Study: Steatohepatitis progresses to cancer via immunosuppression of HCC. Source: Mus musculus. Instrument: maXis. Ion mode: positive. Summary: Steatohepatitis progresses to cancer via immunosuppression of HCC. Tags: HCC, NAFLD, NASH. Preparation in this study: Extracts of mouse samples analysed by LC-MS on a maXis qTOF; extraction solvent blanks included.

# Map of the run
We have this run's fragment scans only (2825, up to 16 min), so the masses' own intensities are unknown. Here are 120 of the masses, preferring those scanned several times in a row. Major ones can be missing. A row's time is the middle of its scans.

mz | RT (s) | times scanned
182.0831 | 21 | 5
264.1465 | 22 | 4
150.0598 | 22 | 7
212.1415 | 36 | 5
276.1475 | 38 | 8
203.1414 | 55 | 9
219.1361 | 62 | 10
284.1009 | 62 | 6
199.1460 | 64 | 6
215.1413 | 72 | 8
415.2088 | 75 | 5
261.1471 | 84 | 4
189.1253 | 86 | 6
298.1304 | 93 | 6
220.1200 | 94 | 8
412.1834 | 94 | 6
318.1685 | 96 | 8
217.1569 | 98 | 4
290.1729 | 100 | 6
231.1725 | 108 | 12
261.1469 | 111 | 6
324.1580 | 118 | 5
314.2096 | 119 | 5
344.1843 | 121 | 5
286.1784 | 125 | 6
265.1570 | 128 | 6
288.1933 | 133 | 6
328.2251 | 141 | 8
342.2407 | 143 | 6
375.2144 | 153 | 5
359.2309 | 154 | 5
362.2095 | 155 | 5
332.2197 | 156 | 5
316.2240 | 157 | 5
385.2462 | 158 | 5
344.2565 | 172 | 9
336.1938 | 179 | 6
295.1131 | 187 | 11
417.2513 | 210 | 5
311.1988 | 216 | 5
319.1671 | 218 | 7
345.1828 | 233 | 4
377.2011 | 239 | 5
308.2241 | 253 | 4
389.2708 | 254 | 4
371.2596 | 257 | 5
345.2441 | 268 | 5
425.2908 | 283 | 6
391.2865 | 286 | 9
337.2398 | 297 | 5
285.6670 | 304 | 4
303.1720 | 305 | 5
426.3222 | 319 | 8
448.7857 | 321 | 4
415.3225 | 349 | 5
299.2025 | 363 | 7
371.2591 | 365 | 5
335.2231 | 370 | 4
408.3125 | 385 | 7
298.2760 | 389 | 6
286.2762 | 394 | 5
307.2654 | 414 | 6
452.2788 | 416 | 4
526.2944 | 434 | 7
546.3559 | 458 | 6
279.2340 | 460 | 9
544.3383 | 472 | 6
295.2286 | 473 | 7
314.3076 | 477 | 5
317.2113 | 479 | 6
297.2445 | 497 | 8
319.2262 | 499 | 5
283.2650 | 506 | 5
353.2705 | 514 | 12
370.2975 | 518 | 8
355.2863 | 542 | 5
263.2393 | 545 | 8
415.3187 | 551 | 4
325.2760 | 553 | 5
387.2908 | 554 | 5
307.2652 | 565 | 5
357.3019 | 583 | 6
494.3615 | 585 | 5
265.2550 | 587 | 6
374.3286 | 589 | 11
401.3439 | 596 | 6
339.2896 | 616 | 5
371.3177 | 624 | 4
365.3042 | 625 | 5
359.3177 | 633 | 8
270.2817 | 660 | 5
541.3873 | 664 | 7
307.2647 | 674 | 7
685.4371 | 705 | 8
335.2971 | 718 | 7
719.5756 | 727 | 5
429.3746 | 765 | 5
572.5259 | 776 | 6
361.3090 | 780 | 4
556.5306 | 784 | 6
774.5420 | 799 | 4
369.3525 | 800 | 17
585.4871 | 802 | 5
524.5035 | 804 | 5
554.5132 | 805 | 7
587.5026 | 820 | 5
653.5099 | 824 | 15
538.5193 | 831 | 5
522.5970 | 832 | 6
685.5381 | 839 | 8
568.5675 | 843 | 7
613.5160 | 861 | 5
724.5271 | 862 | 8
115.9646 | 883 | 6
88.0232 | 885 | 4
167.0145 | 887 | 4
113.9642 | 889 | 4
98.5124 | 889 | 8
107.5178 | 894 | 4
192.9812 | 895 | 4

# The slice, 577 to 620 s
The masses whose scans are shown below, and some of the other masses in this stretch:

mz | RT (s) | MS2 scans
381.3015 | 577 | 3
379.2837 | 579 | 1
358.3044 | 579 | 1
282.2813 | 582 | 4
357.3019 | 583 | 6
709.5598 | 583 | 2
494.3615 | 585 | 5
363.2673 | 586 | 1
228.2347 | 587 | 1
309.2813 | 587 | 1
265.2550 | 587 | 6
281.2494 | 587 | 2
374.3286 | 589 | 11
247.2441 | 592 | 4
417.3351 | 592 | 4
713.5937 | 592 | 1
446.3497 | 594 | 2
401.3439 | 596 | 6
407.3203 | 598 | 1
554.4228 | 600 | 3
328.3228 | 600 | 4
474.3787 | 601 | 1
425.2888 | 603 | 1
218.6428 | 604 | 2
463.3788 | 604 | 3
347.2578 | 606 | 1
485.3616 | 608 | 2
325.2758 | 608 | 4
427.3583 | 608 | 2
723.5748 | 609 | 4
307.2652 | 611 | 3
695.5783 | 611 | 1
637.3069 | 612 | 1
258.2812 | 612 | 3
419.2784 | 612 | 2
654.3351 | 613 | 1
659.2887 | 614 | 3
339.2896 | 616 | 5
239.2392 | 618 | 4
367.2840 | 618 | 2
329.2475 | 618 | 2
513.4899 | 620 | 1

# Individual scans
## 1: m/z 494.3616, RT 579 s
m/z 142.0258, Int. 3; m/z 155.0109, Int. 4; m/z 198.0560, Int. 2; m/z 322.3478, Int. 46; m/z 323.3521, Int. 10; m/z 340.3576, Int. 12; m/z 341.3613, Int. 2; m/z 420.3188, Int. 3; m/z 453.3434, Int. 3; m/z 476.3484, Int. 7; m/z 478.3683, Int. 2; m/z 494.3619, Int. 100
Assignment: Assigned product ions: 476.3484 C25H51NO5P+, 340.3576 C22H46NO+, 322.3478 C22H44N+. [M+H]+ of C25H52NO6P. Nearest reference: LPE O-20:1; the fit is partial. Double-bond position and branching are not determined. (ether lysophosphatidylethanolamine)

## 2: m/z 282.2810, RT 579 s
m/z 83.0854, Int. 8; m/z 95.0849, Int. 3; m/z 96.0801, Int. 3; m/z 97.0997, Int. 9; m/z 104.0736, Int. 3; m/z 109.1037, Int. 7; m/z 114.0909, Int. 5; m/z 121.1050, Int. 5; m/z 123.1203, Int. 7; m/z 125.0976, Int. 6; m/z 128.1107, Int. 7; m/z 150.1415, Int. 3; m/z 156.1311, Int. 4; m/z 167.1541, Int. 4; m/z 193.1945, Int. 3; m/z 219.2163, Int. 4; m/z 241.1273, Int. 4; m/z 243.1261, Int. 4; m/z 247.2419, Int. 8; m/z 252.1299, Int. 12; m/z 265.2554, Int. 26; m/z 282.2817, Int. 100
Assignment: Mass differences fit NH3 to 265.2554. Peaks explained: 265.2554 C18H33O+, 83.0854 C6H11+. The ion is C18H36NO+.

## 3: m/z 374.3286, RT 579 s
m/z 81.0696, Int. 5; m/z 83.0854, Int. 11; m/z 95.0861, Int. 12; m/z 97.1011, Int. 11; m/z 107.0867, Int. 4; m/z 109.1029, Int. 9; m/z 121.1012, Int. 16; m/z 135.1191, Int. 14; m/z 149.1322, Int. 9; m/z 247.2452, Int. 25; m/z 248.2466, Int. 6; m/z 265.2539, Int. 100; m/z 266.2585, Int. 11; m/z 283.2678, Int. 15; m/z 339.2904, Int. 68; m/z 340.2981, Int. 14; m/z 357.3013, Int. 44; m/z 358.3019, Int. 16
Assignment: Assigned ions: 357.3013 C21H41O4+, 339.2904 C21H39O3+, 265.2539 C18H33O+. Lipid MG 18:1 (C21H40O4, [M+NH4]+); chains and positions are not fixed.

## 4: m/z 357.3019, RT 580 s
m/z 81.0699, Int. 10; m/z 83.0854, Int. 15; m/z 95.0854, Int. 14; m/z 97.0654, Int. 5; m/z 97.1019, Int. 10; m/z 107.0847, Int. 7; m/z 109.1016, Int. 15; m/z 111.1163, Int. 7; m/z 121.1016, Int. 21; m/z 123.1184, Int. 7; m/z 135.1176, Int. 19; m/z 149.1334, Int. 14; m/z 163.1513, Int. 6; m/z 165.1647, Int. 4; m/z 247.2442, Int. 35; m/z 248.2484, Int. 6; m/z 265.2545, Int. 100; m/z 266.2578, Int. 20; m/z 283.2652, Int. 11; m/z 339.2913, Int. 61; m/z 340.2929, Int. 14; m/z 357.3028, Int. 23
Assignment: Peaks explained: 339.2913 C21H39O3+, 265.2545 C18H33O+, 247.2442 C18H31+. [M+H]+ of MG 18:1, C21H40O4; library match, given at the level the spectrum supports. (monoacylglycerol)

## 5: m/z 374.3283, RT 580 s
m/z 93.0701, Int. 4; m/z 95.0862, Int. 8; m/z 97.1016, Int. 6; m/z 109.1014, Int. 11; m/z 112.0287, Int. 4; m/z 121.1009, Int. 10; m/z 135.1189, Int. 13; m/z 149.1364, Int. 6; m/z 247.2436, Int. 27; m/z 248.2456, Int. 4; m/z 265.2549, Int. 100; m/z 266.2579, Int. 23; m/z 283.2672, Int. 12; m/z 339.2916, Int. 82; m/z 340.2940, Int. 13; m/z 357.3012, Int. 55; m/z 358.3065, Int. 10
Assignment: Assigned ions: 357.3012 C21H41O4+, 339.2916 C21H39O3+, 265.2549 C18H33O+. Lipid MG 18:1 (C21H40O4, [M+NH4]+); chains and positions are not fixed.

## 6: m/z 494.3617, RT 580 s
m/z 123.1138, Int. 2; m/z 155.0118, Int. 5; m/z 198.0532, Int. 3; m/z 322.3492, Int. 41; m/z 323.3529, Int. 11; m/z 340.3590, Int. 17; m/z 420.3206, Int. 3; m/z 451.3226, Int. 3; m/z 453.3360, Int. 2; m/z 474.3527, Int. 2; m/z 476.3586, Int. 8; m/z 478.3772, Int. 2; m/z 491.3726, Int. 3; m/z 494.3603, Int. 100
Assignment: Fragment formulas: 340.3590 C22H46NO+, 322.3492 C22H44N+, 198.0532 C5H13NO5P+. C25H52NO6P, [M+H]+: LPE O-20:1 or an isomer (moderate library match). Belongs to ether lysophosphatidylethanolamine.

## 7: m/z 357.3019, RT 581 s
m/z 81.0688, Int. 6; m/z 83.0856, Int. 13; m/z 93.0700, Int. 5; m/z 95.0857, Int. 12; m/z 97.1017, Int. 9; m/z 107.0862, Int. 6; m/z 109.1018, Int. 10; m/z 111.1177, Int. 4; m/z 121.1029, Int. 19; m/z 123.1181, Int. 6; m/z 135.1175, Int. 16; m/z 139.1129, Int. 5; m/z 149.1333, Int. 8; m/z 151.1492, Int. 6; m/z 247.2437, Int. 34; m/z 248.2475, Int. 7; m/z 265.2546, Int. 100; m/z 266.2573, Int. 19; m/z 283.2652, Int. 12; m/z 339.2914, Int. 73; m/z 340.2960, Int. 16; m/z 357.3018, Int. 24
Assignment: Assigned ions: 339.2914 C21H39O3+, 265.2546 C18H33O+. C21H40O4, seen as [M+H]+: MG 18:1. Double-bond position and branching are not determined. Compound class: monoacylglycerol.

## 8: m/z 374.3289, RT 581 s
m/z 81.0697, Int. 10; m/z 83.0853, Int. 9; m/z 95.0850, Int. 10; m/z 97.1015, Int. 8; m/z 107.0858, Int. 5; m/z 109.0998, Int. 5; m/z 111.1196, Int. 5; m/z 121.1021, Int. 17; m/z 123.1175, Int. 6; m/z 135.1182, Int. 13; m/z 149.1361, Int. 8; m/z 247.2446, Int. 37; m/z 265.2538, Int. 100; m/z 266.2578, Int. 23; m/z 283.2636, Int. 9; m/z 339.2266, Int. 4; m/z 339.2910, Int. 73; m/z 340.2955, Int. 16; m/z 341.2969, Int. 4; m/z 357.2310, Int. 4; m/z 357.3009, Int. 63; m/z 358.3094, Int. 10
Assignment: Assigned product ions: 357.3009 C21H41O4+, 339.2910 C21H39O3+, 265.2538 C18H33O+. Lipid MG 18:1 (C21H40O4, [M+NH4]+); chains and positions are not fixed.

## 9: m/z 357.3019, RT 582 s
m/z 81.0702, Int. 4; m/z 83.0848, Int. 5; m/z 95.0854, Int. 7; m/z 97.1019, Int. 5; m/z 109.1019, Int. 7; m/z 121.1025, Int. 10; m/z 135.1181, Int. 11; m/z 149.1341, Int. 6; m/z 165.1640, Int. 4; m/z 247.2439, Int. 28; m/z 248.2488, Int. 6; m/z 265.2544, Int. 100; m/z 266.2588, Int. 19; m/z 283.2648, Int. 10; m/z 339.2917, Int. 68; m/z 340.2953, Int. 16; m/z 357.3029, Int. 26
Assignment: Losses: H2O (water) to 339.2917. Lipid MG 18:1 (C21H40O4, [M+H]+), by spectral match. (monoacylglycerol)

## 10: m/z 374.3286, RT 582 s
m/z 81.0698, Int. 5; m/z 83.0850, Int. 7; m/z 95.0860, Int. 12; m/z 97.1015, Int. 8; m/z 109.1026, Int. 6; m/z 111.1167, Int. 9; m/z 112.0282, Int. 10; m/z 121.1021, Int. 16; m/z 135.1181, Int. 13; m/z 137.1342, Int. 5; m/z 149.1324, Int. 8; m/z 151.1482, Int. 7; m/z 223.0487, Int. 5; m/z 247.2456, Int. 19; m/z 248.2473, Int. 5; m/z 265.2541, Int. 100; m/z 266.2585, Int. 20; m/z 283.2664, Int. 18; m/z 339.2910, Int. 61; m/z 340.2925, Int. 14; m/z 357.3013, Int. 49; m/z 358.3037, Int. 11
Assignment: Assigned ions: 339.2910 C21H39O3+, 265.2541 C18H33O+. Lipid MG 18:1 (C21H40O4, [M+NH4]+); chains and positions are not fixed.

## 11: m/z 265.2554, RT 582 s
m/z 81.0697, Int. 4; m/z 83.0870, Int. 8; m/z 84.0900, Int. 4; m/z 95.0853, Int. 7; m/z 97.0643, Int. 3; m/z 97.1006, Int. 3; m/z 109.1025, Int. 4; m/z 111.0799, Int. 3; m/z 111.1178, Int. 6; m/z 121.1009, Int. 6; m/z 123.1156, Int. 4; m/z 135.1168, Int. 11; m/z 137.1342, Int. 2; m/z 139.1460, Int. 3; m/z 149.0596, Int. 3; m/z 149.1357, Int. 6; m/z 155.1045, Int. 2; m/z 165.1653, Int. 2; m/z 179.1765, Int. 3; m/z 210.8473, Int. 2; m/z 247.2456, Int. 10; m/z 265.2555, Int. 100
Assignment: Mass differences fit H2O to 247.2456. The ion is C18H33O+. Likely class: Fatty Acyls. This scan alone may not settle the call.

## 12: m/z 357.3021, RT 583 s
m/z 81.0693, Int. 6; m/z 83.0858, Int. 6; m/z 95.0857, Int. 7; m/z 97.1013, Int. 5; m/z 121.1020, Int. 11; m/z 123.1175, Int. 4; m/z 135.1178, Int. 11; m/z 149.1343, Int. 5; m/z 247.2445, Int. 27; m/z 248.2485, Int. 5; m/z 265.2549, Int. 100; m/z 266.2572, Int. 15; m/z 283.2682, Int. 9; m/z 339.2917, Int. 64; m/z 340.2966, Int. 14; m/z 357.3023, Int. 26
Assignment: Peaks explained: 339.2917 C21H39O3+, 265.2549 C18H33O+. MG 18:1, C21H40O4, [M+H]+ (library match). Class: monoacylglycerol.

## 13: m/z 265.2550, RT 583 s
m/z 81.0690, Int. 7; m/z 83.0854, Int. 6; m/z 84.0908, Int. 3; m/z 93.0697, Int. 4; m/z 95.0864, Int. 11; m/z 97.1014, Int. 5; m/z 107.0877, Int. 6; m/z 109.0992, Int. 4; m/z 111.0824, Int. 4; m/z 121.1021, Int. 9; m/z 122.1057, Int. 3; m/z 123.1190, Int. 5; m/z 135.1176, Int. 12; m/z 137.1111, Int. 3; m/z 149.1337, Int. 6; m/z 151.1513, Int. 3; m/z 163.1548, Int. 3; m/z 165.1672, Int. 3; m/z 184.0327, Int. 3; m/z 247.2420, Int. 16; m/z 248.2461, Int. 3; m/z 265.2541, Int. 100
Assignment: Assigned product ions: 247.2420 C18H31+, 135.1176 C10H15+, 121.1021 C9H13+, 107.0877 C8H11+, 95.0864 C7H11+, 81.0690 C6H9+. The ion is C18H33O+. Likely class: Fatty Acyls. May be an in-source fragment.

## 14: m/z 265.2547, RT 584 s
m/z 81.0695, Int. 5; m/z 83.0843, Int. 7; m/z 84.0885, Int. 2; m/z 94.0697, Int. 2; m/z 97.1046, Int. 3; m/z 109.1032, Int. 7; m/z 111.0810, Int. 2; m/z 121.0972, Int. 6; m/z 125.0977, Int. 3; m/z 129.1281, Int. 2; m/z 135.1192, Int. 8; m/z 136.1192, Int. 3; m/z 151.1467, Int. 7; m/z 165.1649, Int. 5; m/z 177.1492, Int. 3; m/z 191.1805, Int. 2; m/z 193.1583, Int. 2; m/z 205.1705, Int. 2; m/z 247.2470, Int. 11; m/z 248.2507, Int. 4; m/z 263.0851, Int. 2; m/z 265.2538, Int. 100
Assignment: Peaks explained: 165.1649 C12H21+, 135.1192 C10H15+, 125.0977 C8H13O+, 109.1032 C8H13+, 83.0843 C6H11+, 81.0695 C6H9+. The ion is C18H33O+.

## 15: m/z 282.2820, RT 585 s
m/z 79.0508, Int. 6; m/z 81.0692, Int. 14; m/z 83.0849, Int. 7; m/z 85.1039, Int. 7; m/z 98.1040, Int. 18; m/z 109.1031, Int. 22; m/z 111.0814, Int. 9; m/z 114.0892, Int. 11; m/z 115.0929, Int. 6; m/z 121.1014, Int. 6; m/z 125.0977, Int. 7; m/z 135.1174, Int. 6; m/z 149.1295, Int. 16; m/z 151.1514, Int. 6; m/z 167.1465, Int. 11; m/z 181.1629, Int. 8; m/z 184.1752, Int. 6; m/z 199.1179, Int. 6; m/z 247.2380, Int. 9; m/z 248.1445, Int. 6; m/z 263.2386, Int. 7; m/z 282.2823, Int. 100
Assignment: Assigned product ions: 125.0977 C8H13O+, 111.0814 C7H11O+, 109.1031 C8H13+, 81.0692 C6H9+. Ion formula probably C18H36NO+.

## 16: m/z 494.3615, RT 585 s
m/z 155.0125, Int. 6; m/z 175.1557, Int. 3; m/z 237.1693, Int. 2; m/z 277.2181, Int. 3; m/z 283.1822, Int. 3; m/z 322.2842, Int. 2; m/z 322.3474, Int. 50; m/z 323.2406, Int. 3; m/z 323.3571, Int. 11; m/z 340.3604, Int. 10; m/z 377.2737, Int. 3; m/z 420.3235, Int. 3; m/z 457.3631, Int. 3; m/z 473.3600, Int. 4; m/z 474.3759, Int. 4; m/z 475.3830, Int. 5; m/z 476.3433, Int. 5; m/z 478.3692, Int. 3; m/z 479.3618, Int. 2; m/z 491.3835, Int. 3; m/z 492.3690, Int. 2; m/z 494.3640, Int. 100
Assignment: Fragments: 420.3235 C22H47NO4P+, 340.3604 C22H46NO+, 322.3474 C22H44N+. Likely the lipid LPE O-20:1 (C25H52NO6P, [M+H]+).

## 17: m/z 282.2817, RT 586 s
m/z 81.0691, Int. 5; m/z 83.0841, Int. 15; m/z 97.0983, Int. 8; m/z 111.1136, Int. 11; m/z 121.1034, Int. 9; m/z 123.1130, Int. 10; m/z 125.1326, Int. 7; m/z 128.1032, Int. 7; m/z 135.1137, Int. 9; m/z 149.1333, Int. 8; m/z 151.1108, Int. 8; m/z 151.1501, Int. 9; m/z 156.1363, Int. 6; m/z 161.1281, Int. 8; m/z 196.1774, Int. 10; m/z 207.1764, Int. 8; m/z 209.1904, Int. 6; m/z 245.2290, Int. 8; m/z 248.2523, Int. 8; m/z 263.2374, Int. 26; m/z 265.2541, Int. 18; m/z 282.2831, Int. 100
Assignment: Mass differences fit NH3 to 265.2541. Assigned ions: 265.2541 C18H33O+, 151.1501 C11H19+, 121.1034 C9H13+, 83.0841 C6H11+. Ion formula probably C18H36NO+.

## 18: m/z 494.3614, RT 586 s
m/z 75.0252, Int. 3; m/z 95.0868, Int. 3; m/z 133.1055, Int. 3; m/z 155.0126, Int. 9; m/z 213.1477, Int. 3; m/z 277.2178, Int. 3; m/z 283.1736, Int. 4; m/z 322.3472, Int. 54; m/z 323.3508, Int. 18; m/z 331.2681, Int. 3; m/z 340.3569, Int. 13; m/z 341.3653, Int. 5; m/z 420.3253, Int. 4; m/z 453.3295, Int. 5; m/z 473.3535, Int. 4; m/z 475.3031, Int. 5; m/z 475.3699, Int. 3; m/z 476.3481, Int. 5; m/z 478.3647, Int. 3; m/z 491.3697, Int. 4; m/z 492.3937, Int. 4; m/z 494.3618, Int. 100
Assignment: Mass differences fit H2O to 476.3481. Likely the lipid LPE O-20:1 (C25H52NO6P, [M+H]+).

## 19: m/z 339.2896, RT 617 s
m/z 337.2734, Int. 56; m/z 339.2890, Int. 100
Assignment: Ion formula probably C21H39O3+. This scan alone may not settle the call.

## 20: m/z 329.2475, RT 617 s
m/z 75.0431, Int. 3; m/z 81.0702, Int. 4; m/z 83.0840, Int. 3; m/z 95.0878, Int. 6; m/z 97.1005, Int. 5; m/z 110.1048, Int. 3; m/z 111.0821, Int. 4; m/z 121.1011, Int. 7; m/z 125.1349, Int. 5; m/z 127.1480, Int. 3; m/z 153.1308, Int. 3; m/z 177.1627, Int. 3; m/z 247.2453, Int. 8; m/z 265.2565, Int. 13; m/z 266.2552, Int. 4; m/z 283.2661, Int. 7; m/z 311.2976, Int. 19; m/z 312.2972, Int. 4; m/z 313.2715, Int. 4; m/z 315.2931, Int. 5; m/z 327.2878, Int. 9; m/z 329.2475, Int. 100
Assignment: Ion formula probably C20H34NaO2+. This ion alone may not settle the call.

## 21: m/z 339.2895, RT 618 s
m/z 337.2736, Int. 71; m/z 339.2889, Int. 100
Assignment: Ion formula probably C21H39O3+. This scan alone may not settle the call.

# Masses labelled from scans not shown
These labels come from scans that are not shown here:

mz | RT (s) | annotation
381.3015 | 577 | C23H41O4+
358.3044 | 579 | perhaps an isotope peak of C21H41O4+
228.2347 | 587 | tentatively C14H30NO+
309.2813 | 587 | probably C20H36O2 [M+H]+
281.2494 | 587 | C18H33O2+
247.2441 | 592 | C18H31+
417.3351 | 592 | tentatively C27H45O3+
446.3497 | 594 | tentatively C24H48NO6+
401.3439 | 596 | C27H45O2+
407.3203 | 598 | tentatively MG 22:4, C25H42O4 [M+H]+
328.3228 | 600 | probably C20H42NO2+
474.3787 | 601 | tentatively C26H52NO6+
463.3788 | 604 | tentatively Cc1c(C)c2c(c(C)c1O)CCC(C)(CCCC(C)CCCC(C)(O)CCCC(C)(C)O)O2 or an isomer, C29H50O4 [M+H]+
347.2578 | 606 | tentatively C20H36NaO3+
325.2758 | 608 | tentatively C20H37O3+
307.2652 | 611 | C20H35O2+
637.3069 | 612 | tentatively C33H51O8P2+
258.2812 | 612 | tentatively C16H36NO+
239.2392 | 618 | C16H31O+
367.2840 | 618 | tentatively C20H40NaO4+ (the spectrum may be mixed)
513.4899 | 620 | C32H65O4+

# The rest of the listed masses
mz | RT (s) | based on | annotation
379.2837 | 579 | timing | probably [M+Na]+ of the molecule that gives 357.3019 (putatively MG 18:1)
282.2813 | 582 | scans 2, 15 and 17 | probably C18H36NO+
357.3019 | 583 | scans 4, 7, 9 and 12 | putatively MG 18:1, C21H40O4 [M+H]+
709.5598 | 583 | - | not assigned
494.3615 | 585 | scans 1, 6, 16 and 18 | likely LPE O-20:1, C25H52NO6P [M+H]+
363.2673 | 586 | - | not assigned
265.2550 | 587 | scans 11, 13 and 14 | probably C18H33O+
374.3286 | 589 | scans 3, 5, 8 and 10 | MG 18:1, C21H40O4 [M+NH4]+
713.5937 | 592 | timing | probably [2M+H]+ of the molecule that gives 374.3286 (MG 18:1)
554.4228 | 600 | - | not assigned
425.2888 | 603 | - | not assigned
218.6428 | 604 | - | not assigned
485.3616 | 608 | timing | probably [M+Na]+ of the molecule that gives 463.3788 (C29H50O4)
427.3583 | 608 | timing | probably [M+H-2H2O]+ of the molecule that gives 463.3788 (C29H50O4)
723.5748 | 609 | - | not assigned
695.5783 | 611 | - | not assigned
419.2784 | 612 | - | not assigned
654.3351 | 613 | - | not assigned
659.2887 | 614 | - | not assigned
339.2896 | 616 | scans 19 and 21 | tentatively C21H39O3+
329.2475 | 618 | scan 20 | tentatively C20H34NaO2+

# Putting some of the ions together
- At 583 s, 2 masses probably come from one molecule, putatively MG 18:1 (C21H40O4): 357.3019 [M+H]+ and 379.2837 [M+Na]+.
- At 589 s, 2 masses probably come from one molecule, MG 18:1 (C21H40O4): 374.3286 [M+NH4]+ and 713.5937 [2M+H]+.
- At 604 s, 3 masses probably come from one molecule, tentatively Cc1c(C)c2c(c(C)c1O)CCC(C)(CCCC(C)CCCC(C)(O)CCCC(C)(C)O)O2 or an isomer (C29H50O4): 463.3788 [M+H]+, 485.3616 [M+Na]+ and 427.3583 [M+H-2H2O]+.